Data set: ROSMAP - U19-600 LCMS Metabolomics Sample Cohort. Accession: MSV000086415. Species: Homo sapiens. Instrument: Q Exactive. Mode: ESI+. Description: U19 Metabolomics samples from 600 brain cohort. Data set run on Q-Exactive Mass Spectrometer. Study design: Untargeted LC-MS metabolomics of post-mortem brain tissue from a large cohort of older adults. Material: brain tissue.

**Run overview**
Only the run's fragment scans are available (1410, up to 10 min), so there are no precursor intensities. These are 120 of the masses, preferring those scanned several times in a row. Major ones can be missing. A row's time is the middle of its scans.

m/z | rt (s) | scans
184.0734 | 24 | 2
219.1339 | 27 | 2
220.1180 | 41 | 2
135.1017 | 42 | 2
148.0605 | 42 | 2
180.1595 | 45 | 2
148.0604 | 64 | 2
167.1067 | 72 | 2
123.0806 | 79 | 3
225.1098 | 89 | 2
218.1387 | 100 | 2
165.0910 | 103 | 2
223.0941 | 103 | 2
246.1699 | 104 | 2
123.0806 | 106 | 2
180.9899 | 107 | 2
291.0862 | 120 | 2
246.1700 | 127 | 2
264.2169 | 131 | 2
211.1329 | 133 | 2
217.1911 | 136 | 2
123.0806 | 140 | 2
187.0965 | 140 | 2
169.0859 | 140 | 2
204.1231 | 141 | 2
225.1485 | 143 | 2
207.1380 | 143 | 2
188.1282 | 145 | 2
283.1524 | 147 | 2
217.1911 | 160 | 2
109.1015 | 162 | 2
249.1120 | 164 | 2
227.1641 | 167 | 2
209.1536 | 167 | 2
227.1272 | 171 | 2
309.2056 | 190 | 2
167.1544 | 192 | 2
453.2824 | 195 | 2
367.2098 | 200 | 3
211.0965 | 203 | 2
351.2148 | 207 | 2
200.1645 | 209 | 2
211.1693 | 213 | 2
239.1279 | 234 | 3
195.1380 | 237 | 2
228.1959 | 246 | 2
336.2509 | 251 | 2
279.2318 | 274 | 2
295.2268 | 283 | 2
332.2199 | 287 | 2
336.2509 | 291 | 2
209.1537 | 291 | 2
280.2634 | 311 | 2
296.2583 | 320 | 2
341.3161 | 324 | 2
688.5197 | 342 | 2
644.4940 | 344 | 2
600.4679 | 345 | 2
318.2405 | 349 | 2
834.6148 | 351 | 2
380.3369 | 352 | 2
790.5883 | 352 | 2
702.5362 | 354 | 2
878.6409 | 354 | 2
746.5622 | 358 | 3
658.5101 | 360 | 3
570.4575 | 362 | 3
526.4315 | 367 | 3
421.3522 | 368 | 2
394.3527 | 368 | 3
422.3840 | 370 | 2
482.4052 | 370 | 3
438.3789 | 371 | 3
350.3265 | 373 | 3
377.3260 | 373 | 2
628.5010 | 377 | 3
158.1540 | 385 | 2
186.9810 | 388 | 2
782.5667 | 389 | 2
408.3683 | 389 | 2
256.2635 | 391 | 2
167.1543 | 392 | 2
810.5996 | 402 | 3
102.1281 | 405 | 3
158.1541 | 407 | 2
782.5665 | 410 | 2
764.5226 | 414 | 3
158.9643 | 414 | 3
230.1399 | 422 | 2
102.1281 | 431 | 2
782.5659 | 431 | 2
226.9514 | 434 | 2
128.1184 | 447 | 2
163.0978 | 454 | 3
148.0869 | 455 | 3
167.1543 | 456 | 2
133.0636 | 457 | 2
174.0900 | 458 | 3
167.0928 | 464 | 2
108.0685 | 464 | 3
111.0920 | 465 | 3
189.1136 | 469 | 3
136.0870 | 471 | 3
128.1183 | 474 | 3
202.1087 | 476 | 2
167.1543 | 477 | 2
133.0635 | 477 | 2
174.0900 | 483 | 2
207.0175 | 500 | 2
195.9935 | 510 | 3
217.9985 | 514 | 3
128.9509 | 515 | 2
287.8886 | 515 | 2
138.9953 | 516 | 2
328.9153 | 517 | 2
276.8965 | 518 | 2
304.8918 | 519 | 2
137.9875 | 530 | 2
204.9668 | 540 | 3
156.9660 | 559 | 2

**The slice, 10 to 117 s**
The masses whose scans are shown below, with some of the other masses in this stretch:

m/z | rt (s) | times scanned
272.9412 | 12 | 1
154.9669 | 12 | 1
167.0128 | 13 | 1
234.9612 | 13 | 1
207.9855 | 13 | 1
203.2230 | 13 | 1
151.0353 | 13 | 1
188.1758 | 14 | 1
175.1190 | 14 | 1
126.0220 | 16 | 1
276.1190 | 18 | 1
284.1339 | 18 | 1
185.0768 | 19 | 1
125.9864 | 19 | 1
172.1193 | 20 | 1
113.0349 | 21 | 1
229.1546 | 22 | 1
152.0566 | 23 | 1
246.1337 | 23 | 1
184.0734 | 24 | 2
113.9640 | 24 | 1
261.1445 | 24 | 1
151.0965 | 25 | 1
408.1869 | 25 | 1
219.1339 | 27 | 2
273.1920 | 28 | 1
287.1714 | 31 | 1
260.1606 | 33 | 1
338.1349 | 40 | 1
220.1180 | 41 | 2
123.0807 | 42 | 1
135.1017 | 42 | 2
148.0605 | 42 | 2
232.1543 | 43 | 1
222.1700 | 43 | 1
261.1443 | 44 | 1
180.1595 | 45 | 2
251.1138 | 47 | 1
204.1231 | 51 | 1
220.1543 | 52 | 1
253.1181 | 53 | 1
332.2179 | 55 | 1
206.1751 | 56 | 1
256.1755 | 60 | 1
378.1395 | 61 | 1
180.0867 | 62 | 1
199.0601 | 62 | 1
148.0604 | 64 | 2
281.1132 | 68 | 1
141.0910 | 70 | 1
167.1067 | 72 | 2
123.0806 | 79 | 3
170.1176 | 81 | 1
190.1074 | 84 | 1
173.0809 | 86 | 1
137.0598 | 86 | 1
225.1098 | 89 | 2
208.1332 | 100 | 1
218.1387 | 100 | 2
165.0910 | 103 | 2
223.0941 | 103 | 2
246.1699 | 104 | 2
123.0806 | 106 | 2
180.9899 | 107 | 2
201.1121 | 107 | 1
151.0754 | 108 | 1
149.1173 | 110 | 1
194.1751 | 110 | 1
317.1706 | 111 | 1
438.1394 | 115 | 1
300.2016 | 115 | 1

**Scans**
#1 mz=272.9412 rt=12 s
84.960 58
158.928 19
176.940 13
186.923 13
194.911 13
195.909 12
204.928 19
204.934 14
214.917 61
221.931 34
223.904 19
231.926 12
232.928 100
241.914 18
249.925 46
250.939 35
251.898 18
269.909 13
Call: Reads as inorganic or metal-containing ion. (p = 0.80)

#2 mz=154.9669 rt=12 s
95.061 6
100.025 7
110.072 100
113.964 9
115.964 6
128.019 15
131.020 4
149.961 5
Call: Reads as inorganic or metal-containing ion. This scan alone may not settle the call. (p = 0.78)

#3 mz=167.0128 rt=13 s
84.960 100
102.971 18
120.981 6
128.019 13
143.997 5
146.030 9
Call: Reads as inorganic or metal-containing ion. (p = 0.80)

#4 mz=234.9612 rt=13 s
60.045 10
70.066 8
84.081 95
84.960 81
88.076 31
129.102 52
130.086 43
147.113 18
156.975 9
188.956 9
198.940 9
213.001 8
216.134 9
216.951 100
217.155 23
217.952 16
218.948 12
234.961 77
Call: Neutral losses: H2O to 216.951. Formula: undetermined. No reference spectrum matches.

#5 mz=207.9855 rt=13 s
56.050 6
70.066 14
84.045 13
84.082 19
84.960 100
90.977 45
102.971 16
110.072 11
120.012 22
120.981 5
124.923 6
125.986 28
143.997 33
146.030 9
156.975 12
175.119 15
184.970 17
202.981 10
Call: Reads as inorganic or metal-containing ion. This scan alone may not settle the call. (p = 0.78)

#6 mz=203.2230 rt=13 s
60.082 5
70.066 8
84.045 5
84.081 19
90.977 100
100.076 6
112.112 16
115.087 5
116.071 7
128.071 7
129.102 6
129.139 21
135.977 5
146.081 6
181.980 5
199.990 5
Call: Peaks explained: 129.139 C7H17N2+, 84.081 C5H10N+, 70.066 C4H8N+. [M+H]+ of C10H26N4, probably Spermine, NCCCNCCCCNCCCN.

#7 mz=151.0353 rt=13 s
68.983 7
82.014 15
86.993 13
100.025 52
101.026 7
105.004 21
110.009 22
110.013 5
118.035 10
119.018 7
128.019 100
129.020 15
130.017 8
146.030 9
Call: Likely magnesium adduct ion: MgC5H7N2O2+. (p = 0.79)

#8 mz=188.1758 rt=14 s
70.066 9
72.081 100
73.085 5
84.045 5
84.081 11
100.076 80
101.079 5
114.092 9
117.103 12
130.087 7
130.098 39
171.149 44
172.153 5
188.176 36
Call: Neutral losses: NH3 to 171.149. Fragments: 171.149 C9H19N2O+, 130.098 C5H12N3O+, 117.103 C5H13N2O+, 100.076 C5H10NO+, 84.081 C5H10N+, 72.081 C4H10N+. [M+H]+ of C9H21N3O, probably N1-Acetylspermidine, CC(=O)NCCCNCCCCN. (p = 0.78). Class: Carboximidic acids and derivatives.
Chance of each structure for C9H21N3O [M+H]+: N1-Acetylspermidine, CC(=O)NCCCNCCCCN 0.78 | N8-Acetylspermidine, CC(=O)NCCCCNCCCN 0.03 | other 0.19

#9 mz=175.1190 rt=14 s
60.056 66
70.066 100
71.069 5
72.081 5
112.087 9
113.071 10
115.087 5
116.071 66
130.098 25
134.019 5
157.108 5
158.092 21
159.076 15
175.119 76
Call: Neutral losses: NH3 to 158.092, CH3NO to 130.098. Peaks explained: 130.098 C5H12N3O+, 116.071 C5H10NO2+, 70.066 C4H8N+. [M+H]+ of C6H14N4O2; best candidate, uncertain: Arginine, NC(N)=NCCCC(N)C(=O)O. (p = 0.68). Class: Carboxylic acids and derivatives.
Chance of each structure for C6H14N4O2 [M+H]+: Arginine, NC(N)=NCCCC(N)C(=O)O 0.68 | other 0.32

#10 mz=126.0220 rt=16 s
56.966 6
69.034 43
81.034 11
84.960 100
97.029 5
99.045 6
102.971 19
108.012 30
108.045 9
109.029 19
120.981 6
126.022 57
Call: Neutral losses: H2O to 108.012. Ion formula C2H8NO3S+; adduct and structure open. Much of the strong signal is not assigned to this ion.

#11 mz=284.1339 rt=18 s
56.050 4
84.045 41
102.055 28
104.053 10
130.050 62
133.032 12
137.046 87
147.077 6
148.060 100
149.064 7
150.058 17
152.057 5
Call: Ion formula C10H22NO8+; adduct and structure open. This ion alone may not settle the call. (p = 0.94)

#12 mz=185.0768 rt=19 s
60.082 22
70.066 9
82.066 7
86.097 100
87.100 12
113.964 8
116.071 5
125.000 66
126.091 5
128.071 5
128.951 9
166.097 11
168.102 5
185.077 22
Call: Ion formula C5H15NO4P+; adduct and structure open. (p = 0.98) Class: Organonitrogen compounds. What was isolated is the M+1 isotope of that ion.

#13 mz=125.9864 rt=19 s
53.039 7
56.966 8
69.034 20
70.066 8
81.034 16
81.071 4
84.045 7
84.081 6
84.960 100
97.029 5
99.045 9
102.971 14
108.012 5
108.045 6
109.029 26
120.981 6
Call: Formula: undetermined. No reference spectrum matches.

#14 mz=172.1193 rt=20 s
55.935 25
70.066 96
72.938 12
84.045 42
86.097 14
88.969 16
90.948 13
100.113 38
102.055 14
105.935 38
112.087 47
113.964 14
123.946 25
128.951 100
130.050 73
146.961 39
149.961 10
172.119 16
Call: Ion formula probably C6H14N5O+. This scan alone may not settle the call. Much of the strong signal is not assigned to this ion.

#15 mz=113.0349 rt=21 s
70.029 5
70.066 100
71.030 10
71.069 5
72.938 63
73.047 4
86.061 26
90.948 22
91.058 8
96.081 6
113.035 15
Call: Ion formula probably C4H5N2O2+. Much of the strong signal is not assigned to this ion.

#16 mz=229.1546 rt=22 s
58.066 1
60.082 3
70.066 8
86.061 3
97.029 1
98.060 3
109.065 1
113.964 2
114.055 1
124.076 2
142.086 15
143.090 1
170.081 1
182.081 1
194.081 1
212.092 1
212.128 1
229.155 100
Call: Fragment formulas: 142.086 C7H12NO2+, 86.061 C4H8NO+, 70.066 C4H8N+, 60.082 C3H10N+. [M]+ of C11H21N2O3, probably Tmap, CC(C(=O)N1CCCC1C(=O)[O-])[N+](C)(C)C. (p = 0.79).
Chance of each structure for C11H20N2O3 [M]+: Tmap, CC(C(=O)N1CCCC1C(=O)[O-])[N+](C)(C)C 0.79 | other 0.21

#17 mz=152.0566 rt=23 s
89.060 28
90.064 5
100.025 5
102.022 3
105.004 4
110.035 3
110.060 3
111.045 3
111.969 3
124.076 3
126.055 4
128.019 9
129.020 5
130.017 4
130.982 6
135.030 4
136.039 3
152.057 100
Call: Neutral losses: NH3 to 135.030. Assigned product ions: 135.030 C5H3N4O+, 110.035 C4H4N3O+. Ion formula probably C5H6N5O+.

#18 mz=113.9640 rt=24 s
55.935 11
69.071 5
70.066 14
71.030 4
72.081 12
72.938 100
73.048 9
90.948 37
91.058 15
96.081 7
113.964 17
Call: Likely iron adduct ion: FeC2H4NO+. (p = 0.97)

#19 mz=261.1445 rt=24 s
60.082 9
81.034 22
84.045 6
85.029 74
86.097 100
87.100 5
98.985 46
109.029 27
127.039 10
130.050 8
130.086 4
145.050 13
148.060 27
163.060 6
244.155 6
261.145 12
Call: Fragments: 109.029 C6H5O2+, 86.097 C5H12N+, 85.029 C4H5O2+. C11H21N2O5+; most likely C11H20N2O5 as [M+H]+. No structure assigned. (p = 0.71) Class: Carboxylic acids and derivatives.

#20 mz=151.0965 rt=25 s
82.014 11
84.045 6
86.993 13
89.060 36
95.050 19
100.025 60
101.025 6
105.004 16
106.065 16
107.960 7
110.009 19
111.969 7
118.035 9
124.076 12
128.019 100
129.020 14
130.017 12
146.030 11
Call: Ion formula C6H15O4+; adduct and structure open. Much of the strong signal is not assigned to this ion.

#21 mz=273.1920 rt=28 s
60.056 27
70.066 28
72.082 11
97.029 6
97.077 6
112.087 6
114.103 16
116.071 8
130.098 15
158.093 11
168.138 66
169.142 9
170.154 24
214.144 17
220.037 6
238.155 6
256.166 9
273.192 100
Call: Fragments: 170.154 C10H20NO+, 168.138 C10H18NO+, 70.066 C4H8N+. C12H25N4O3+; most likely C12H24N4O3 as [M+H]+. No structure assigned. (p = 0.95) Class: Carboxylic acids and derivatives.

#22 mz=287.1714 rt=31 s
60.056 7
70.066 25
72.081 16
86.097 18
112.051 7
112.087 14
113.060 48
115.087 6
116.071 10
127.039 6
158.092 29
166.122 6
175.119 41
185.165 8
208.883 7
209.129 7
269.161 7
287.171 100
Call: Fragment formulas: 175.119 C6H15N4O2+, 158.092 C6H12N3O2+, 113.060 C6H9O2+, 70.066 C4H8N+. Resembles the [M+H]+ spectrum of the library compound (CCCC=CC(=O)NC(CCCNC(=N)N)C(=O)O, m/z 271.1765); the precursor differs by +O. So [M+H]+ of C12H22N4O4. Treat the relationship as a lead only.

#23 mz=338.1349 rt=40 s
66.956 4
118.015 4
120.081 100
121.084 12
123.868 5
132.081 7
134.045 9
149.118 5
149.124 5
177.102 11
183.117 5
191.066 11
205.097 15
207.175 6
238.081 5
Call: Assigned ions: 205.097 C11H13N2O2+, 191.066 C6H11N2O5+, 177.102 C10H13N2O+, 134.045 C4H8NO4+, 132.081 C9H10N+, 120.081 C8H10N+. C15H20N3O6+; most likely C15H19N3O6 as [M+H]+. No structure assigned. (p = 0.71).
Chance of each structure for C15H19N3O6 [M+H]+: Phe-Gly-Asp, NC(Cc1ccccc1)C(=O)NCC(=O)NC(CC(=O)O)C(=O)O 0.29 | Gly-Phe-Asp, NCC(=O)NC(Cc1ccccc1)C(=O)NC(CC(=O)O)C(=O)O 0.08 | other 0.63

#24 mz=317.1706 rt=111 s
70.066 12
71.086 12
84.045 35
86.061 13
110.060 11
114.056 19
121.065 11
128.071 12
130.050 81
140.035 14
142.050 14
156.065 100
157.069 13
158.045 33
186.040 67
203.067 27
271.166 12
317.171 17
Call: Peaks explained: 186.040 C7H8NO5+, 156.065 C7H10NO3+, 130.050 C5H8NO3+, 84.045 C4H6NO+. C14H25N2O6+; most likely C14H24N2O6 as [M+H]+. No structure assigned. (p = 0.97). Class: Carboxylic acids and derivatives.
Chance of each structure for C14H24N2O6 [M+H]+: CCCCCC(=O)CC(NC(CCC(N)=O)C(=O)O)C(=O)O (in silico) 0.11 | other 0.89

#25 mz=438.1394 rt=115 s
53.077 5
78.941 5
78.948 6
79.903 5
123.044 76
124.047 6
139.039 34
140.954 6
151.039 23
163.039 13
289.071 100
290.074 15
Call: Fragments: 289.071 C15H13O6+, 151.039 C8H7O3+, 139.039 C7H7O3+, 123.044 C7H7O2+. C20H24NO10+; most likely C20H20O10 as [M+NH4]+. No structure assigned. (p = 0.96)

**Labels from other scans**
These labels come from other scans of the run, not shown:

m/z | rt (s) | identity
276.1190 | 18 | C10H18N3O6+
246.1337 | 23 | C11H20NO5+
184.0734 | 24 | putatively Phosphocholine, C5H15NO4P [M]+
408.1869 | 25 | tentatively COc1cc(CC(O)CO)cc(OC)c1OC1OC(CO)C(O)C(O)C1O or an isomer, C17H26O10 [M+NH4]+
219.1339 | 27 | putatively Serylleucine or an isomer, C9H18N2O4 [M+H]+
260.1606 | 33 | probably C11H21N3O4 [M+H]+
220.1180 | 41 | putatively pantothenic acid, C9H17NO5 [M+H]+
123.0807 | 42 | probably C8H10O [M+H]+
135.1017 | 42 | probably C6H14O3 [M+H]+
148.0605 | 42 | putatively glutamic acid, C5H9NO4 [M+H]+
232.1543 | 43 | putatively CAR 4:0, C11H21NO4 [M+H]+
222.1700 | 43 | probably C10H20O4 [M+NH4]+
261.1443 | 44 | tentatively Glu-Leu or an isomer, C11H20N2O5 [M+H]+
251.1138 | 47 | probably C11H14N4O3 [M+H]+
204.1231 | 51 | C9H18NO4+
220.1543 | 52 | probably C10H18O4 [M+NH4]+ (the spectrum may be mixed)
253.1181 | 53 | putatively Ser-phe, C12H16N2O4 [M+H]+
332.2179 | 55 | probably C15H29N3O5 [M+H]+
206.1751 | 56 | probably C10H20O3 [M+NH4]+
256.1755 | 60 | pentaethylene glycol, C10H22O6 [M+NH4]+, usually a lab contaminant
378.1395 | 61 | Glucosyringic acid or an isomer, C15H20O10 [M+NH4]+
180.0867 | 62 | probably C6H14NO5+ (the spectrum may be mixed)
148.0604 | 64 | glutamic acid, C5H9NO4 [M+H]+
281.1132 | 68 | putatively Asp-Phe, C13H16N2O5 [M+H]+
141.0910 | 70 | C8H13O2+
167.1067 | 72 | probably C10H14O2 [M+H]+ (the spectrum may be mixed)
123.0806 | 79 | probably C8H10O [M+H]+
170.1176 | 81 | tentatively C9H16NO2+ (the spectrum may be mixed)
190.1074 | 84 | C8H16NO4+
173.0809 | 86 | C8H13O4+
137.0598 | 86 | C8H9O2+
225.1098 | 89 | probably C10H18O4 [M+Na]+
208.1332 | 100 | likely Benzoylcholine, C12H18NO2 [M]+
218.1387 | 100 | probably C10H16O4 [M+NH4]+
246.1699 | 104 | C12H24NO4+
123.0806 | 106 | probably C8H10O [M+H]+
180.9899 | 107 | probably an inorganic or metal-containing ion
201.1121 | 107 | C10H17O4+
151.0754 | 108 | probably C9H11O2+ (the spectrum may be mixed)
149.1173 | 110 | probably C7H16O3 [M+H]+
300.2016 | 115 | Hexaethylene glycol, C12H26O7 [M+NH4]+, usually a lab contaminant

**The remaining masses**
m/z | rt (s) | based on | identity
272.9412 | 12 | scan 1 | probably an inorganic or metal-containing ion
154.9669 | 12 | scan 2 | probably an inorganic or metal-containing ion
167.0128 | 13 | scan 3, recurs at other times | probably an inorganic or metal-containing ion (perhaps background, or a peak's tail)
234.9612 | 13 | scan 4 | no label
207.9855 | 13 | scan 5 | probably an inorganic or metal-containing ion
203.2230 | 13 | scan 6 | likely Spermine, C10H26N4 [M+H]+
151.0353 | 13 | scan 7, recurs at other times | probably a magnesium adduct ion (perhaps background, or a peak's tail)
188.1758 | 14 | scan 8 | likely N1-Acetylspermidine, C9H21N3O [M+H]+
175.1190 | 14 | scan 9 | tentatively Arginine, C6H14N4O2 [M+H]+
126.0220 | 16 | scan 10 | probably C2H8NO3S+ (the spectrum may be mixed)
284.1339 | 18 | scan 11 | probably C10H22NO8+
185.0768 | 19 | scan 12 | perhaps an isotope peak of C5H15NO4P+
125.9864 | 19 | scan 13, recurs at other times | no label (perhaps background, or a peak's tail)
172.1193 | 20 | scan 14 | tentatively C6H14N5O+ (the spectrum may be mixed)
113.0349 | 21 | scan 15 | tentatively C4H5N2O2+ (the spectrum may be mixed)
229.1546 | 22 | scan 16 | likely Tmap, C11H21N2O3 [M]+
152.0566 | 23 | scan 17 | tentatively C5H6N5O+
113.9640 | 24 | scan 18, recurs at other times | probably an iron adduct ion (perhaps background, or a peak's tail)
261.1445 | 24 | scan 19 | probably C11H20N2O5 [M+H]+
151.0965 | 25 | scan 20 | probably C6H15O4+ (the spectrum may be mixed)
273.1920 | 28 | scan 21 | probably C12H24N4O3 [M+H]+
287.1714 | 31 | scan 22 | probably C12H22N4O4 [M+H]+
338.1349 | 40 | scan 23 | probably C15H19N3O6 [M+H]+
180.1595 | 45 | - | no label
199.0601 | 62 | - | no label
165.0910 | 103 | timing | probably [M+H-2H2O]+ of the molecule that gives 218.1387 (C10H16O4)
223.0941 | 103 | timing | probably [M+Na]+ of the molecule that gives 218.1387 (C10H16O4)
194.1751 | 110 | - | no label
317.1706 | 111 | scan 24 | probably C14H24N2O6 [M+H]+
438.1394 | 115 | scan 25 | probably C20H20O10 [M+NH4]+

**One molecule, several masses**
- At 100 s, 3 masses probably come from one molecule, C10H16O4: 218.1387 [M+NH4]+, 223.0941 [M+Na]+ and 165.0910 [M+H-2H2O]+.